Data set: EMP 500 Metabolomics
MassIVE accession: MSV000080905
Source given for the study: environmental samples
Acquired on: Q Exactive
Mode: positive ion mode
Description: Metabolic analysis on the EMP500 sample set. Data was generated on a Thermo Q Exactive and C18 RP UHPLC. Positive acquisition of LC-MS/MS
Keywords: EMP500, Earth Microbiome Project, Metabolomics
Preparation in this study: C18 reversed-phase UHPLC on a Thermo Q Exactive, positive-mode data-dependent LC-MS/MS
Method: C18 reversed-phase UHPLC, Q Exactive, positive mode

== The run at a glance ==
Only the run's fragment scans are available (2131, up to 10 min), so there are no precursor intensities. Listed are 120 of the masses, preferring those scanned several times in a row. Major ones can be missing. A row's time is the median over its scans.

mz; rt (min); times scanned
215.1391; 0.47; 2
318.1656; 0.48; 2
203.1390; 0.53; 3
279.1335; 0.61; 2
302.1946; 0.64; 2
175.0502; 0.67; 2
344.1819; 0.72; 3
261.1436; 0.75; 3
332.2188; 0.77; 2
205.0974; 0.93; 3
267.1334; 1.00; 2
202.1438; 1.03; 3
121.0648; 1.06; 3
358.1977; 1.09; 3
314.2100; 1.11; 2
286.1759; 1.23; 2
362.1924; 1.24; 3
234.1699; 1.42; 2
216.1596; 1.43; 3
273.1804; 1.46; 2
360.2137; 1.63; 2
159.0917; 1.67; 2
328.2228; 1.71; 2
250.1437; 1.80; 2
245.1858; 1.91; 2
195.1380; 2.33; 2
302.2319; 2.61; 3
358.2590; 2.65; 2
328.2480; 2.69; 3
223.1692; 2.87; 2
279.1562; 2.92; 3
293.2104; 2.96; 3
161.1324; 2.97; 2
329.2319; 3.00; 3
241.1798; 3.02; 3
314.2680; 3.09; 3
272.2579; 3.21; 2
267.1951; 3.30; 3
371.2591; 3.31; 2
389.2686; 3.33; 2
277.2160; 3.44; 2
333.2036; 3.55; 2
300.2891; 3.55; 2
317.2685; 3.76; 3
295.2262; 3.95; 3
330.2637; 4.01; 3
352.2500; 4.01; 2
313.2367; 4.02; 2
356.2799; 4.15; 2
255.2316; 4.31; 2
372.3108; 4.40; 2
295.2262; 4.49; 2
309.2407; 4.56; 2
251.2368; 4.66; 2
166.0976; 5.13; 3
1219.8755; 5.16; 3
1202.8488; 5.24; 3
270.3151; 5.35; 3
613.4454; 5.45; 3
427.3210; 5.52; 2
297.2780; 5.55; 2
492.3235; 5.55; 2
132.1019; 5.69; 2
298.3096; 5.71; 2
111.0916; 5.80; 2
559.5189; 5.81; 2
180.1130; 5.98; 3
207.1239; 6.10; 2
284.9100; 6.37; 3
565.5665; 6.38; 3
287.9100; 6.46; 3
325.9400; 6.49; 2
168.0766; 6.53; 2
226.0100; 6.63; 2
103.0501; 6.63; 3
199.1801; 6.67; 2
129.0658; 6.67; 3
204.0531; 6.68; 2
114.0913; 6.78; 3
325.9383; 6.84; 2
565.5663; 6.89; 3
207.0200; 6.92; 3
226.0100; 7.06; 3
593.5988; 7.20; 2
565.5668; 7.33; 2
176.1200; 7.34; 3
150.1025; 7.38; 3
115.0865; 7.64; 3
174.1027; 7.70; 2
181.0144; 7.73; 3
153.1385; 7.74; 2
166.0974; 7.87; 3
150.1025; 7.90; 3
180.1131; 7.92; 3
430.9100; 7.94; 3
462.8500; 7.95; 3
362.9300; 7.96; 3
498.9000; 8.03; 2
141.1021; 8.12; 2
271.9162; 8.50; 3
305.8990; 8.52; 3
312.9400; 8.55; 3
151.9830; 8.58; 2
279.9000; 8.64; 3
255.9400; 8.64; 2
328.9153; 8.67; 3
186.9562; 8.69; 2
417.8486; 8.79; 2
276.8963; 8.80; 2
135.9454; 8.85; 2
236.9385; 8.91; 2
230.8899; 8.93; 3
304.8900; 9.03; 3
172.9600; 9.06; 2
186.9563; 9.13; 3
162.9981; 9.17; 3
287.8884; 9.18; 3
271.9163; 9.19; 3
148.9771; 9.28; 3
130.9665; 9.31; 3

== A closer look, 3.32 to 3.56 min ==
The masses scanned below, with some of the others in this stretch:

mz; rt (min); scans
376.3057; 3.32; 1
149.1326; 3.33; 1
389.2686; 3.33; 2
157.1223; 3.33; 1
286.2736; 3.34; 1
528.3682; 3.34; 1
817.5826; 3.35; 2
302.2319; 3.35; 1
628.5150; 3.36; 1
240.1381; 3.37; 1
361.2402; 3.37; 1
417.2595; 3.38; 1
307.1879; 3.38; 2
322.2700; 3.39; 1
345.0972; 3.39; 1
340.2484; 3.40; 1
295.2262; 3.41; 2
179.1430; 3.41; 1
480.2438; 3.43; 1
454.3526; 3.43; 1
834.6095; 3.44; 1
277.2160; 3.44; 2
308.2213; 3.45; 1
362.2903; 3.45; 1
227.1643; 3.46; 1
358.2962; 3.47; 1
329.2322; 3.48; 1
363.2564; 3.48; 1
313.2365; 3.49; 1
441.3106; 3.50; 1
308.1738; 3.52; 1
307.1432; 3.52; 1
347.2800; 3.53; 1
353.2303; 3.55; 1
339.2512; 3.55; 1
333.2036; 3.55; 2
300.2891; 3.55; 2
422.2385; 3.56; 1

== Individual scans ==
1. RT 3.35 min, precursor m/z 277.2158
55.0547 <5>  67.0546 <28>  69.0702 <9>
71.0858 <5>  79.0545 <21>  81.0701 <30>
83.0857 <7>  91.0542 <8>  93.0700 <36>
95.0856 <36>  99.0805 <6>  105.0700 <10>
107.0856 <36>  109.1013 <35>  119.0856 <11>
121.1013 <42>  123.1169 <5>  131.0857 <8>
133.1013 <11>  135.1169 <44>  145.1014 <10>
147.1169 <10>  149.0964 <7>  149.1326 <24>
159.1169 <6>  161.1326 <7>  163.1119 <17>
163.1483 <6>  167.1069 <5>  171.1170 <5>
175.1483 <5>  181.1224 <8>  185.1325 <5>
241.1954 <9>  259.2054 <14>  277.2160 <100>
The ion is C18H29O2+.
Peak assignments:
55.0547 = C4H7+
67.0546 = C5H7+
69.0702 = C5H9+
71.0858 = C5H11+
79.0545 = C6H7+
81.0701 = C6H9+
83.0857 = C6H11+
91.0542 = C7H7+
93.0700 = C7H9+
95.0856 = C7H11+
99.0805 = C6H11O+
105.0700 = C8H9+
107.0856 = C8H11+
109.1013 = C8H13+
119.0856 = C9H11+
121.1013 = C9H13+
123.1169 = C9H15+
131.0857 = C10H11+
133.1013 = C10H13+
135.1169 = C10H15+
145.1014 = C11H13+
147.1169 = C11H15+
149.0964 = C10H13O+
149.1326 = C11H17+
159.1169 = C12H15+
161.1326 = C12H17+
163.1119 = C11H15O+
163.1483 = C12H19+
167.1069 = C10H15O2+
175.1483 = C13H19+
181.1224 = C11H17O2+ (C7H12 lost)
241.1954 = C18H25+ (2 H2O lost)
259.2054 = C18H27O+ (H2O lost)
277.2160 = C18H29O2+ (precursor)

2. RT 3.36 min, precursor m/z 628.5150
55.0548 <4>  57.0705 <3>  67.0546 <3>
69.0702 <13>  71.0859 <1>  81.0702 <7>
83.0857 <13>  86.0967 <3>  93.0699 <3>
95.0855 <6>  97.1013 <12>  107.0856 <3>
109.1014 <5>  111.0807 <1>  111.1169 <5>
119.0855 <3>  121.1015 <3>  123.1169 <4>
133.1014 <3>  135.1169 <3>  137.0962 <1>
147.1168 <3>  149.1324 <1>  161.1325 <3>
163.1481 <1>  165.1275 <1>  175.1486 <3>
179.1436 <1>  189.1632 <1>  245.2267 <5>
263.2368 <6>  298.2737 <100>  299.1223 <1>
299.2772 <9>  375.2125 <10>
Best ion formula, uncertain: C36H70NO7+.
Peak assignments:
55.0548 = C4H7+
69.0702 = C5H9+
81.0702 = C6H9+
83.0857 = C6H11+
95.0855 = C7H11+
97.1013 = C7H13+
109.1014 = C8H13+
111.1169 = C8H15+
245.2267 = C18H29+
263.2368 = C18H31O+
298.2737 = C18H36NO2+

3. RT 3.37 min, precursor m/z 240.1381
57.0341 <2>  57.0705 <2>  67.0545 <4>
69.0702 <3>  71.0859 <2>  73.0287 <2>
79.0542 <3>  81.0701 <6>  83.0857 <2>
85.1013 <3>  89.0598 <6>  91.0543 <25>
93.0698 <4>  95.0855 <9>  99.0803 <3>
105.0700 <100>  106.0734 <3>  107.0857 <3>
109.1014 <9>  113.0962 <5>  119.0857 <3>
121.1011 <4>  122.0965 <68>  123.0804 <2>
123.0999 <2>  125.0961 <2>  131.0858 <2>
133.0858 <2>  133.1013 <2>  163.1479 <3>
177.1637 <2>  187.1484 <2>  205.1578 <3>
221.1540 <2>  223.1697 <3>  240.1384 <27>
[M+H]+ of C16H17NO; best candidate, uncertain: 2-phenyl-N-(2-phenylethyl)acetamide, O=C(Cc1ccccc1)NCCc1ccccc1. Likely class: Benzene and substituted derivatives.
Peak assignments:
67.0545 = C5H7+
81.0701 = C6H9+
91.0543 = C7H7+
95.0855 = C7H11+
105.0700 = C8H9+
109.1014 = C8H13+
113.0962 = C7H13O+
122.0965 = C8H12N+
240.1384 = C16H18NO+ (precursor)
Structure candidates for C16H17NO [M+H]+, most likely first:
2-phenyl-N-(2-phenylethyl)acetamide, O=C(Cc1ccccc1)NCCc1ccccc1: 69%
other: 31%

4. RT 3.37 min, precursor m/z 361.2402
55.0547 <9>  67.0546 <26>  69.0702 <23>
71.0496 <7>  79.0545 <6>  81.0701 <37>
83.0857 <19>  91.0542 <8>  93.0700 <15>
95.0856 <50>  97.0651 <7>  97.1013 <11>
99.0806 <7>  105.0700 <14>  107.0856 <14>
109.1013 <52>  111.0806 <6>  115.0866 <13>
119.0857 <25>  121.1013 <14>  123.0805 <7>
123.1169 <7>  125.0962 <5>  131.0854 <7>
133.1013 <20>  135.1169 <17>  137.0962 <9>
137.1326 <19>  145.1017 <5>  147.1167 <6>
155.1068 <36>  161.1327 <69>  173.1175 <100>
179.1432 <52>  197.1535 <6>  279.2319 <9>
Tentative formulas, best first: C19H37O4S+, score 0.51. Top candidate: [M+H]+ of C19H36O4S. Under C19H37O4S+: fragment formulas: 279.2319 C18H31O2+, 197.1535 C12H21O2+, 179.1432 C12H19O+, 173.1175 C9H17O3+, 161.1327 C12H17+, 155.1068 C9H15O2+, 147.1167 C11H15+, 145.1017 C11H13+, 137.1326 C10H17+, 137.0962 C9H13O+, 135.1169 C10H15+, 133.1013 C10H13+, 131.0854 C10H11+, 125.0962 C8H13O+, 123.1169 C9H15+, 123.0805 C8H11O+, 121.1013 C9H13+, 119.0857 C9H11+, 111.0806 C7H11O+, 109.1013 C8H13+, 107.0856 C8H11+, 105.0700 C8H9+, 99.0806 C6H11O+, 97.1013 C7H13+, 97.0651 C6H9O+, 95.0856 C7H11+, 93.0700 C7H9+, 91.0542 C7H7+, 83.0857 C6H11+, 81.0701 C6H9+, 79.0545 C6H7+, 71.0496 C4H7O+, 69.0702 C5H9+, 67.0546 C5H7+, 55.0547 C4H7+.

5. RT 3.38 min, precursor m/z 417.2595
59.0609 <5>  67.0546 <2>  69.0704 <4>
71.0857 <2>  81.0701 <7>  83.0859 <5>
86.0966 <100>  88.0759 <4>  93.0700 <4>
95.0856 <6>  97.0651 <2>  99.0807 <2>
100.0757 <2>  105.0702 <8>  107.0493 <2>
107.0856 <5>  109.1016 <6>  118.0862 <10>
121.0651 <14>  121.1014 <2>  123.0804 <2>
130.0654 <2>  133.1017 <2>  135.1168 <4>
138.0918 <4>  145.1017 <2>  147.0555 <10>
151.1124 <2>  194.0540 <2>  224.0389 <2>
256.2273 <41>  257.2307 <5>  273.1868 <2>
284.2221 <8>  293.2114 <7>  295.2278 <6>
Low-mass fragments fit 121.0651 C8H9O+, 118.0862 C5H12NO2+, 109.1016 C8H13+, 107.0856 C8H11+, 105.0702 C8H9+, 95.0856 C7H11+, 86.0966 C5H12N+, 81.0701 C6H9+. Often a marker: 86.0966 (leucine or isoleucine immonium); isomers are possible. Tentative formulas, best first: C20H37N2O7+, score 0.47.

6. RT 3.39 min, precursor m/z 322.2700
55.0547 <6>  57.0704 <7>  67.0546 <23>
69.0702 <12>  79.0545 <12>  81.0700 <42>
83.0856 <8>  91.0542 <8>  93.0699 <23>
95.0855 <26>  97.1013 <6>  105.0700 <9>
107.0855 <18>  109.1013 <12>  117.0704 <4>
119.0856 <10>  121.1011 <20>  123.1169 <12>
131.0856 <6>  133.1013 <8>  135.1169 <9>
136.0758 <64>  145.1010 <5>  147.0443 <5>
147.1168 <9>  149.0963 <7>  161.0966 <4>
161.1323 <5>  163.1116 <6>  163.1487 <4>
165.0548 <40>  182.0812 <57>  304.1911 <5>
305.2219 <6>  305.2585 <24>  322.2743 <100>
Low-mass fragments fit 121.1011 C9H13+, 119.0856 C9H11+, 117.0704 C9H9+, 109.1013 C8H13+, 107.0855 C8H11+, 105.0700 C8H9+, 97.1013 C7H13+, 95.0855 C7H11+, 93.0699 C7H9+, 91.0542 C7H7+, 83.0856 C6H11+, 81.0700 C6H9+, 79.0545 C6H7+, 69.0702 C5H9+, 67.0546 C5H7+, 57.0704 C4H9+, 55.0547 C4H7+.

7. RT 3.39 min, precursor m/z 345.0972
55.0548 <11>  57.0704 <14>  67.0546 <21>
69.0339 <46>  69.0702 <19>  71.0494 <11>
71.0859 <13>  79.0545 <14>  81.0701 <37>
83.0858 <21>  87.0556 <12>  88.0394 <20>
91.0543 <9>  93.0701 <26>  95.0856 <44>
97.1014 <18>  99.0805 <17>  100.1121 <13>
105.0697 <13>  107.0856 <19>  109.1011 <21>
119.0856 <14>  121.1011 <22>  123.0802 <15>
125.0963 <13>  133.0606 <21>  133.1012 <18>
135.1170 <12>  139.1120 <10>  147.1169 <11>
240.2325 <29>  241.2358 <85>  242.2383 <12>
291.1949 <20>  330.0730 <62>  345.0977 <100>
Low-mass fragments fit 139.1120 C9H15O+, 135.1170 C10H15+, 133.1012 C10H13+, 125.0963 C8H13O+, 121.1011 C9H13+, 119.0856 C9H11+, 109.1011 C8H13+, 107.0856 C8H11+, 105.0697 C8H9+, 100.1121 C6H14N+, 97.1014 C7H13+, 95.0856 C7H11+, 93.0701 C7H9+, 91.0543 C7H7+, 88.0394 C3H6NO2+, 87.0556 C3H7N2O+, 83.0858 C6H11+, 81.0701 C6H9+, 79.0545 C6H7+, 71.0859 C5H11+, 71.0494 C4H7O+, 69.0702 C5H9+, 69.0339 C4H5O+, 67.0546 C5H7+, 57.0704 C4H9+, 55.0548 C4H7+.

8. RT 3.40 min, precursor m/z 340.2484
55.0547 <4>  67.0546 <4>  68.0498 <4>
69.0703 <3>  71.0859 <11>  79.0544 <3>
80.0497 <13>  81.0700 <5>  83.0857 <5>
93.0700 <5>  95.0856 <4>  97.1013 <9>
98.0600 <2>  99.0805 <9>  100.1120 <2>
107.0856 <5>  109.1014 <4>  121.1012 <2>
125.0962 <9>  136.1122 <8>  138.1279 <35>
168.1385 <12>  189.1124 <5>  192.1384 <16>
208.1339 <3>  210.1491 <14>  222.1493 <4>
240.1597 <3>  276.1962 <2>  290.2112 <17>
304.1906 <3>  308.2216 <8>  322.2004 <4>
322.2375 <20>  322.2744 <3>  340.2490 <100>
The ion is C19H34NO4+.
Peak assignments:
55.0547 = C4H7+
67.0546 = C5H7+
68.0498 = C4H6N+
69.0703 = C5H9+
71.0859 = C5H11+
79.0544 = C6H7+
80.0497 = C5H6N+
81.0700 = C6H9+
83.0857 = C6H11+
93.0700 = C7H9+
95.0856 = C7H11+
97.1013 = C7H13+
98.0600 = C5H8NO+
99.0805 = C6H11O+
100.1120 = C6H14N+
107.0856 = C8H11+
109.1014 = C8H13+
121.1012 = C9H13+
125.0962 = C8H13O+
136.1122 = C9H14N+
138.1279 = C9H16N+
168.1385 = C10H18NO+
189.1124 = C9H17O4+
192.1384 = C12H18NO+
208.1339 = C12H18NO2+
210.1491 = C12H20NO2+
222.1493 = C13H20NO2+
240.1597 = C13H22NO3+
276.1962 = C17H26NO2+
290.2112 = C18H28NO2+
308.2216 = C18H30NO3+ (CH4O lost)
322.2375 = C19H32NO3+ (H2O lost)
340.2490 = C19H34NO4+ (precursor)

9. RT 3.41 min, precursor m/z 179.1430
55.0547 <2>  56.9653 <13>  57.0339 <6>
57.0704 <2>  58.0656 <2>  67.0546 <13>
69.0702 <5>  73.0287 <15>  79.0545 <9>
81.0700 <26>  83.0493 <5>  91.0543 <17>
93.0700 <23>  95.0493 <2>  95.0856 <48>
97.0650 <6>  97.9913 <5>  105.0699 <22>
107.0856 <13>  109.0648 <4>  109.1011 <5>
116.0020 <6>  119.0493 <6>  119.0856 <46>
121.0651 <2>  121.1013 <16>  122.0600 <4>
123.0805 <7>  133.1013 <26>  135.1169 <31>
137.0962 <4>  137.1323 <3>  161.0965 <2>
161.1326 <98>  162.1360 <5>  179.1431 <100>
The ion is C12H19O+.
Peak assignments:
57.0339 = C3H5O+
67.0546 = C5H7+
69.0702 = C5H9+
79.0545 = C6H7+
81.0700 = C6H9+ (C6H10O lost)
83.0493 = C5H7O+ (C7H12 lost)
91.0543 = C7H7+ (C5H12O lost)
93.0700 = C7H9+ (C5H10O lost)
95.0856 = C7H11+ (C5H8O lost)
97.0650 = C6H9O+ (C6H10 lost)
105.0699 = C8H9+ (C4H10O lost)
107.0856 = C8H11+ (C4H8O lost)
109.1011 = C8H13+ (C4H6O lost)
119.0856 = C9H11+ (C3H8O lost)
121.1013 = C9H13+ (C3H6O lost)
123.0805 = C8H11O+ (C4H8 lost)
133.1013 = C10H13+ (C2H6O lost)
135.1169 = C10H15+ (C2H4O lost)
137.0962 = C9H13O+ (C3H6 lost)
161.1326 = C12H17+ (H2O lost)
179.1431 = C12H19O+ (precursor)

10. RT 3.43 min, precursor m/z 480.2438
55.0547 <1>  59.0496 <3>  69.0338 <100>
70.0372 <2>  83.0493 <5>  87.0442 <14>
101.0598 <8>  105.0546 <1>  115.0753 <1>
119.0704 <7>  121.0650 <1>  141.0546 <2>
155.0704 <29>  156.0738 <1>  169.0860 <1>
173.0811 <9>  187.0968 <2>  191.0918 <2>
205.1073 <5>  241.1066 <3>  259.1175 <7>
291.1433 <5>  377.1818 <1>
Ion C21H38NO11+, likely [M+NH4]+ of C21H34O11; structure open. Likely class: Carboxylic acids and derivatives.
Peak assignments:
69.0338 = C4H5O+
83.0493 = C5H7O+
87.0442 = C4H7O2+
101.0598 = C5H9O2+
119.0704 = C5H11O3+
155.0704 = C8H11O3+
173.0811 = C8H13O4+
205.1073 = C9H17O5+
259.1175 = C12H19O6+
291.1433 = C13H23O7+
Structure candidates for C21H34O11 [M+NH4]+, most likely first:
COC(=O)CC(C)OC(=O)CC(C)OC(=O)CC(C)OC(=O)CC(C)OC(=O)CC(C)O (in silico): 20%
other: 80%

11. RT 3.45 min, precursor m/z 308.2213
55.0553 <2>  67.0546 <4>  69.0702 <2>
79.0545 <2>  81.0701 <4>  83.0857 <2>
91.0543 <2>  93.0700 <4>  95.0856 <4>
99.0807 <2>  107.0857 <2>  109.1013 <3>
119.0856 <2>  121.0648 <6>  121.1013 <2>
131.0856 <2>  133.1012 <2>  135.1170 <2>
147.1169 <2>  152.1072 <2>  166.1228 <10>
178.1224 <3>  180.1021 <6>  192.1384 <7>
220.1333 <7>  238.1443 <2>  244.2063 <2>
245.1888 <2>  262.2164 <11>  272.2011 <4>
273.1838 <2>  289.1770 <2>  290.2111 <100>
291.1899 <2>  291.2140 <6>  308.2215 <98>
The ion is C18H30NO3+.
Peak assignments:
95.0856 = C7H11+
121.0648 = C8H9O+
166.1228 = C10H16NO+
180.1021 = C10H14NO2+
192.1384 = C12H18NO+
220.1333 = C13H18NO2+ (C5H12O lost)
262.2164 = C17H28NO+ (CH2O2 lost)
272.2011 = C18H26NO+ (2 H2O lost)
290.2111 = C18H28NO2+ (H2O lost)
308.2215 = C18H30NO3+ (precursor)

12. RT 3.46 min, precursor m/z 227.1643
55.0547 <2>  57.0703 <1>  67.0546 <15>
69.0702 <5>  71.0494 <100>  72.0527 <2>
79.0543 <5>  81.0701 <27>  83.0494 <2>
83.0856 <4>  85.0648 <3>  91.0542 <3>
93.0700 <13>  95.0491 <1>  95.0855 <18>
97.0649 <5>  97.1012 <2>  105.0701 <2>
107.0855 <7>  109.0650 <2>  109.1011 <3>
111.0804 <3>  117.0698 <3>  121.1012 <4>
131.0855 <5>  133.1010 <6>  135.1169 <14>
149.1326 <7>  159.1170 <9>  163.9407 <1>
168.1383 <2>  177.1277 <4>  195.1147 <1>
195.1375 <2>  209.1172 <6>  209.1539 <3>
The ion is C13H23O3+. Likely class: Fatty Acyls.
Peak assignments:
67.0546 = C5H7+
69.0702 = C5H9+
71.0494 = C4H7O+
79.0543 = C6H7+
81.0701 = C6H9+
93.0700 = C7H9+
95.0855 = C7H11+
97.0649 = C6H9O+
107.0855 = C8H11+
121.1012 = C9H13+
131.0855 = C10H11+
133.1010 = C10H13+
135.1169 = C10H15+ (C3H8O3 lost)
149.1326 = C11H17+ (C2H6O3 lost)
159.1170 = C12H15+
177.1277 = C12H17O+

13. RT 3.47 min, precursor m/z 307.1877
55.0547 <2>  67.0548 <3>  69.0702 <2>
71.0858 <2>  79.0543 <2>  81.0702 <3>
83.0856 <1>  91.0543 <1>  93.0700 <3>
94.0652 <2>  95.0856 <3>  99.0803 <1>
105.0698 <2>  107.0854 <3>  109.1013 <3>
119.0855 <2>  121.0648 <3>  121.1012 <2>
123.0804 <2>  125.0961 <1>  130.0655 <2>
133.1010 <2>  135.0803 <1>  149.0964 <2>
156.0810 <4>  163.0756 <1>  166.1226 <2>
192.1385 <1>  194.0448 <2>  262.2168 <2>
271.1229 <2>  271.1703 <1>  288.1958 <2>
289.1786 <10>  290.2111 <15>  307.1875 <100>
Best ion formula, uncertain: C16H28NaO4+. The call may need more than this one scan.
Peak assignments:
55.0547 = C4H7+
67.0548 = C5H7+
69.0702 = C5H9+
71.0858 = C5H11+
79.0543 = C6H7+
81.0702 = C6H9+
83.0856 = C6H11+
91.0543 = C7H7+
93.0700 = C7H9+
95.0856 = C7H11+
99.0803 = C6H11O+
105.0698 = C8H9+
107.0854 = C8H11+
109.1013 = C8H13+
119.0855 = C9H11+
121.0648 = C8H9O+
121.1012 = C9H13+
123.0804 = C8H11O+
125.0961 = C8H13O+
133.1010 = C10H13+
135.0803 = C9H11O+
149.0964 = C10H13O+
163.0756 = C10H11O2+
289.1786 = C16H26NaO3+ (H2O lost)
307.1875 = C16H28NaO4+ (precursor)

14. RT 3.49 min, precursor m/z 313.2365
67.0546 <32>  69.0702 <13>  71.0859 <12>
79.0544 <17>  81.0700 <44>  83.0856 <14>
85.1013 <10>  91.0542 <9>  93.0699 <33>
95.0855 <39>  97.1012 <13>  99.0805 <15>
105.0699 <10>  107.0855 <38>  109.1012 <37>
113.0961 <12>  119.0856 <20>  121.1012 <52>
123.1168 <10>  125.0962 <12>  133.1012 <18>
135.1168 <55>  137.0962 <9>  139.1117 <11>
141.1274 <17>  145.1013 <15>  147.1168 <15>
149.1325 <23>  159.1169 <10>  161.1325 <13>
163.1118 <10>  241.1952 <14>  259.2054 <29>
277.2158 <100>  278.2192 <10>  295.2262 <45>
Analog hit: FA 18:2;O3 | [M+H-H2O]+ | delta +2.0157 | +H2. That gives C18H33O4+. Reads as two more hydrogens (a reduced form). The formula is firmer than the structure.
Peak assignments:
67.0546 = C5H7+
69.0702 = C5H9+
71.0859 = C5H11+
79.0544 = C6H7+
81.0700 = C6H9+
83.0856 = C6H11+
85.1013 = C6H13+
91.0542 = C7H7+
93.0699 = C7H9+
95.0855 = C7H11+
97.1012 = C7H13+
99.0805 = C6H11O+
105.0699 = C8H9+
107.0855 = C8H11+
109.1012 = C8H13+
113.0961 = C7H13O+
119.0856 = C9H11+
121.1012 = C9H13+
123.1168 = C9H15+
125.0962 = C8H13O+
133.1012 = C10H13+
135.1168 = C10H15+
137.0962 = C9H13O+
139.1117 = C9H15O+
145.1013 = C11H13+
147.1168 = C11H15+
149.1325 = C11H17+
159.1169 = C12H15+
161.1325 = C12H17+
163.1118 = C11H15O+
241.1952 = C18H25+
259.2054 = C18H27O+ (3 H2O lost)
277.2158 = C18H29O2+ (2 H2O lost)
295.2262 = C18H31O3+ (H2O lost)

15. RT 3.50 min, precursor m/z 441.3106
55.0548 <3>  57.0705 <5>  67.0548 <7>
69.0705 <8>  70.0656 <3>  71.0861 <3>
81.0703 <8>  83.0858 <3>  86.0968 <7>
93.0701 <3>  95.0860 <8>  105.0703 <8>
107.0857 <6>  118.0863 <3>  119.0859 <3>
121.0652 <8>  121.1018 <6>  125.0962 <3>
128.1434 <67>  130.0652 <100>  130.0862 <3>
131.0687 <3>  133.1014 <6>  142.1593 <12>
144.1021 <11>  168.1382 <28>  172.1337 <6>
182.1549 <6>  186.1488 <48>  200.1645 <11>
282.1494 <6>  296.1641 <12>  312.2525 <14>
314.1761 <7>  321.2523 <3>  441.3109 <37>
The ion is C27H41N2O3+.
Peak assignments:
57.0705 = C4H9+
67.0548 = C5H7+
69.0705 = C5H9+
81.0703 = C6H9+
86.0968 = C5H12N+
95.0860 = C7H11+
105.0703 = C8H9+
107.0857 = C8H11+
121.0652 = C8H9O+
121.1018 = C9H13+
128.1434 = C8H18N+
130.0652 = C9H8N+
133.1014 = C10H13+
142.1593 = C9H20N+
144.1021 = C7H14NO2+
168.1382 = C10H18NO+
172.1337 = C9H18NO2+
182.1549 = C11H20NO+
186.1488 = C10H20NO2+
200.1645 = C11H22NO2+
282.1494 = C18H20NO2+
296.1641 = C19H22NO2+
312.2525 = C18H34NO3+
314.1761 = C19H24NO3+
441.3109 = C27H41N2O3+ (precursor)

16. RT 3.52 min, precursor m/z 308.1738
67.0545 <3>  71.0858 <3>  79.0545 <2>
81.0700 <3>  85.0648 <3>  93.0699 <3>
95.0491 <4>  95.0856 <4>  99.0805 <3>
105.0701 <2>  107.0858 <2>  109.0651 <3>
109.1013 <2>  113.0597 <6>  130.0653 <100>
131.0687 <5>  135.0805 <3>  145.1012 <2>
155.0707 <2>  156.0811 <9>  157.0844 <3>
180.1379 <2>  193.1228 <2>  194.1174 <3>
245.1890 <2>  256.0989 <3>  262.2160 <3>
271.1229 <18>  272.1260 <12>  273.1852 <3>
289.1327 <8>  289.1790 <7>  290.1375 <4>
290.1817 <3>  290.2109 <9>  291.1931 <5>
Low-mass fragments fit 156.0811 C11H10N+, 130.0653 C9H8N+. Often a marker: 130.0653 (indole methylene); isomers are possible.

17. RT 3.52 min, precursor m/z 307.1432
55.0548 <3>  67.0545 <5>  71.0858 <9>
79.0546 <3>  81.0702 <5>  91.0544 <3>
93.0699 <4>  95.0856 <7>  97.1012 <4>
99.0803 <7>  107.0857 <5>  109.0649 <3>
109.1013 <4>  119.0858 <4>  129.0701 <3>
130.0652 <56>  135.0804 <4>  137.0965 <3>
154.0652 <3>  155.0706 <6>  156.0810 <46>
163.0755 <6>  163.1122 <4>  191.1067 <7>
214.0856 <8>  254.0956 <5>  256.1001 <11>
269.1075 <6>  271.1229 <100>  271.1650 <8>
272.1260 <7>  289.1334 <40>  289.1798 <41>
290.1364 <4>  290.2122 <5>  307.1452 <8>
Best ion formula, uncertain: C19H19N2O2+.
Peak assignments:
67.0545 = C5H7+
71.0858 = C5H11+
81.0702 = C6H9+
93.0699 = C7H9+
95.0856 = C7H11+
99.0803 = C6H11O+
107.0857 = C8H11+
109.1013 = C8H13+
130.0652 = C9H8N+
156.0810 = C11H10N+
163.0755 = C10H11O2+
191.1067 = C12H15O2+
214.0856 = C13H12NO2+ (C6H7N lost)
254.0956 = C19H12N+ (2 H2O + NH3 lost)
256.1001 = C18H12N2+•
271.1229 = C19H15N2+ (2 H2O lost)
289.1334 = C19H17N2O+ (H2O lost)
307.1452 = C19H19N2O2+ (precursor)

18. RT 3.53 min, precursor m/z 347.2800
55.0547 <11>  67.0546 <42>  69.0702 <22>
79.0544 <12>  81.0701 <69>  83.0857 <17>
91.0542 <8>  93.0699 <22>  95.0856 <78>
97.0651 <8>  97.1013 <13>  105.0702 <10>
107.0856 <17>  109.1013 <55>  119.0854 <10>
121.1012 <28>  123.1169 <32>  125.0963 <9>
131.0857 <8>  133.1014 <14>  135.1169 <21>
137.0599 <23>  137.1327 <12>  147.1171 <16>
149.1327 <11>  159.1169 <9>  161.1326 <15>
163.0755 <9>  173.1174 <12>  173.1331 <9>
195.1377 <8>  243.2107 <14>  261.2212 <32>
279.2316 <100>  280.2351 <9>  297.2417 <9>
Ion C19H39O5+, likely [M+H]+ of C19H38O5; structure open. Likely class: Fatty Acyls.
Peak assignments:
55.0547 = C4H7+
67.0546 = C5H7+
69.0702 = C5H9+
79.0544 = C6H7+
81.0701 = C6H9+
83.0857 = C6H11+
91.0542 = C7H7+
93.0699 = C7H9+
95.0856 = C7H11+
97.0651 = C6H9O+
97.1013 = C7H13+
105.0702 = C8H9+
107.0856 = C8H11+
109.1013 = C8H13+
119.0854 = C9H11+
121.1012 = C9H13+
123.1169 = C9H15+
125.0963 = C8H13O+
131.0857 = C10H11+
133.1014 = C10H13+
135.1169 = C10H15+
137.0599 = C8H9O2+
137.1327 = C10H17+
147.1171 = C11H15+
149.1327 = C11H17+
159.1169 = C12H15+
161.1326 = C12H17+
173.1174 = C9H17O3+
173.1331 = C13H17+
243.2107 = C18H27+
261.2212 = C18H29O+
279.2316 = C18H31O2+
297.2417 = C18H33O3+
Structure candidates for C19H38O5 [M+H]+, most likely first:
methyl 9,10,18-trihydroxyoctadecanoate, COC(=O)CCCCCCCC(O)C(O)CCCCCCCCO: 4%
9,18-dihydroxy-10-methoxyoctadecanoic acid, COC(CCCCCCCCO)C(O)CCCCCCCC(=O)O: 4%
10,18-dihydroxy-9-methoxyoctadecanoic acid, COC(CCCCCCCC(=O)O)C(O)CCCCCCCCO: 4%
other: 88%

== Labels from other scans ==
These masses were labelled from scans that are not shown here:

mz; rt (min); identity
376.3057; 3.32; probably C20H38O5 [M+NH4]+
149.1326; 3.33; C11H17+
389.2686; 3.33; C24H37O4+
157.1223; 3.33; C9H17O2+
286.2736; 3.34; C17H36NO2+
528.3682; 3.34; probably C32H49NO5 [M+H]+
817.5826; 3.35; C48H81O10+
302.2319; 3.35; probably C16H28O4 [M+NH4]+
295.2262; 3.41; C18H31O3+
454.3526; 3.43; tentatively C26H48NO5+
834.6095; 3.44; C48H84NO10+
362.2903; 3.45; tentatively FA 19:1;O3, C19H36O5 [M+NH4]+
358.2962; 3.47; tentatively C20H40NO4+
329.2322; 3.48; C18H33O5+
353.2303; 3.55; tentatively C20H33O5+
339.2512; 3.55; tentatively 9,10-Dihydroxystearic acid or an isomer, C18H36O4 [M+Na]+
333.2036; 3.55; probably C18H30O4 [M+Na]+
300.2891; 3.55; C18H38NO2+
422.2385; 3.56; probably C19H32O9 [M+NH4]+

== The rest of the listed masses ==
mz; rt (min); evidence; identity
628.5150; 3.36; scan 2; tentatively C36H70NO7+
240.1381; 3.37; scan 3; tentatively 2-phenyl-N-(2-phenylethyl)acetamide, C16H17NO [M+H]+
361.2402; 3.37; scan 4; not assigned
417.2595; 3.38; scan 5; not assigned
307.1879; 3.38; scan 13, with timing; probably [M+Na]+ of the molecule that gives 302.2319 (C16H28O4)
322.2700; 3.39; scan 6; not assigned
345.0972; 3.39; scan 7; not assigned
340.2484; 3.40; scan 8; C19H34NO4+
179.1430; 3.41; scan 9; C12H19O+
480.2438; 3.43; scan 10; probably C21H34O11 [M+NH4]+
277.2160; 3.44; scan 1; C18H29O2+
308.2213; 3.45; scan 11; C18H30NO3+
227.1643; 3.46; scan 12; C13H23O3+
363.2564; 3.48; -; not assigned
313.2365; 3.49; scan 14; C18H33O4+
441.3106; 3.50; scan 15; C27H41N2O3+
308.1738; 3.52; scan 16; not assigned
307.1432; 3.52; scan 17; tentatively C19H19N2O2+
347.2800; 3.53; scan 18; probably C19H38O5 [M+H]+

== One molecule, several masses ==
- At 3.35 min, 2 masses probably come from one molecule, C16H28O4: 302.2319 [M+NH4]+ and 307.1879 [M+Na]+.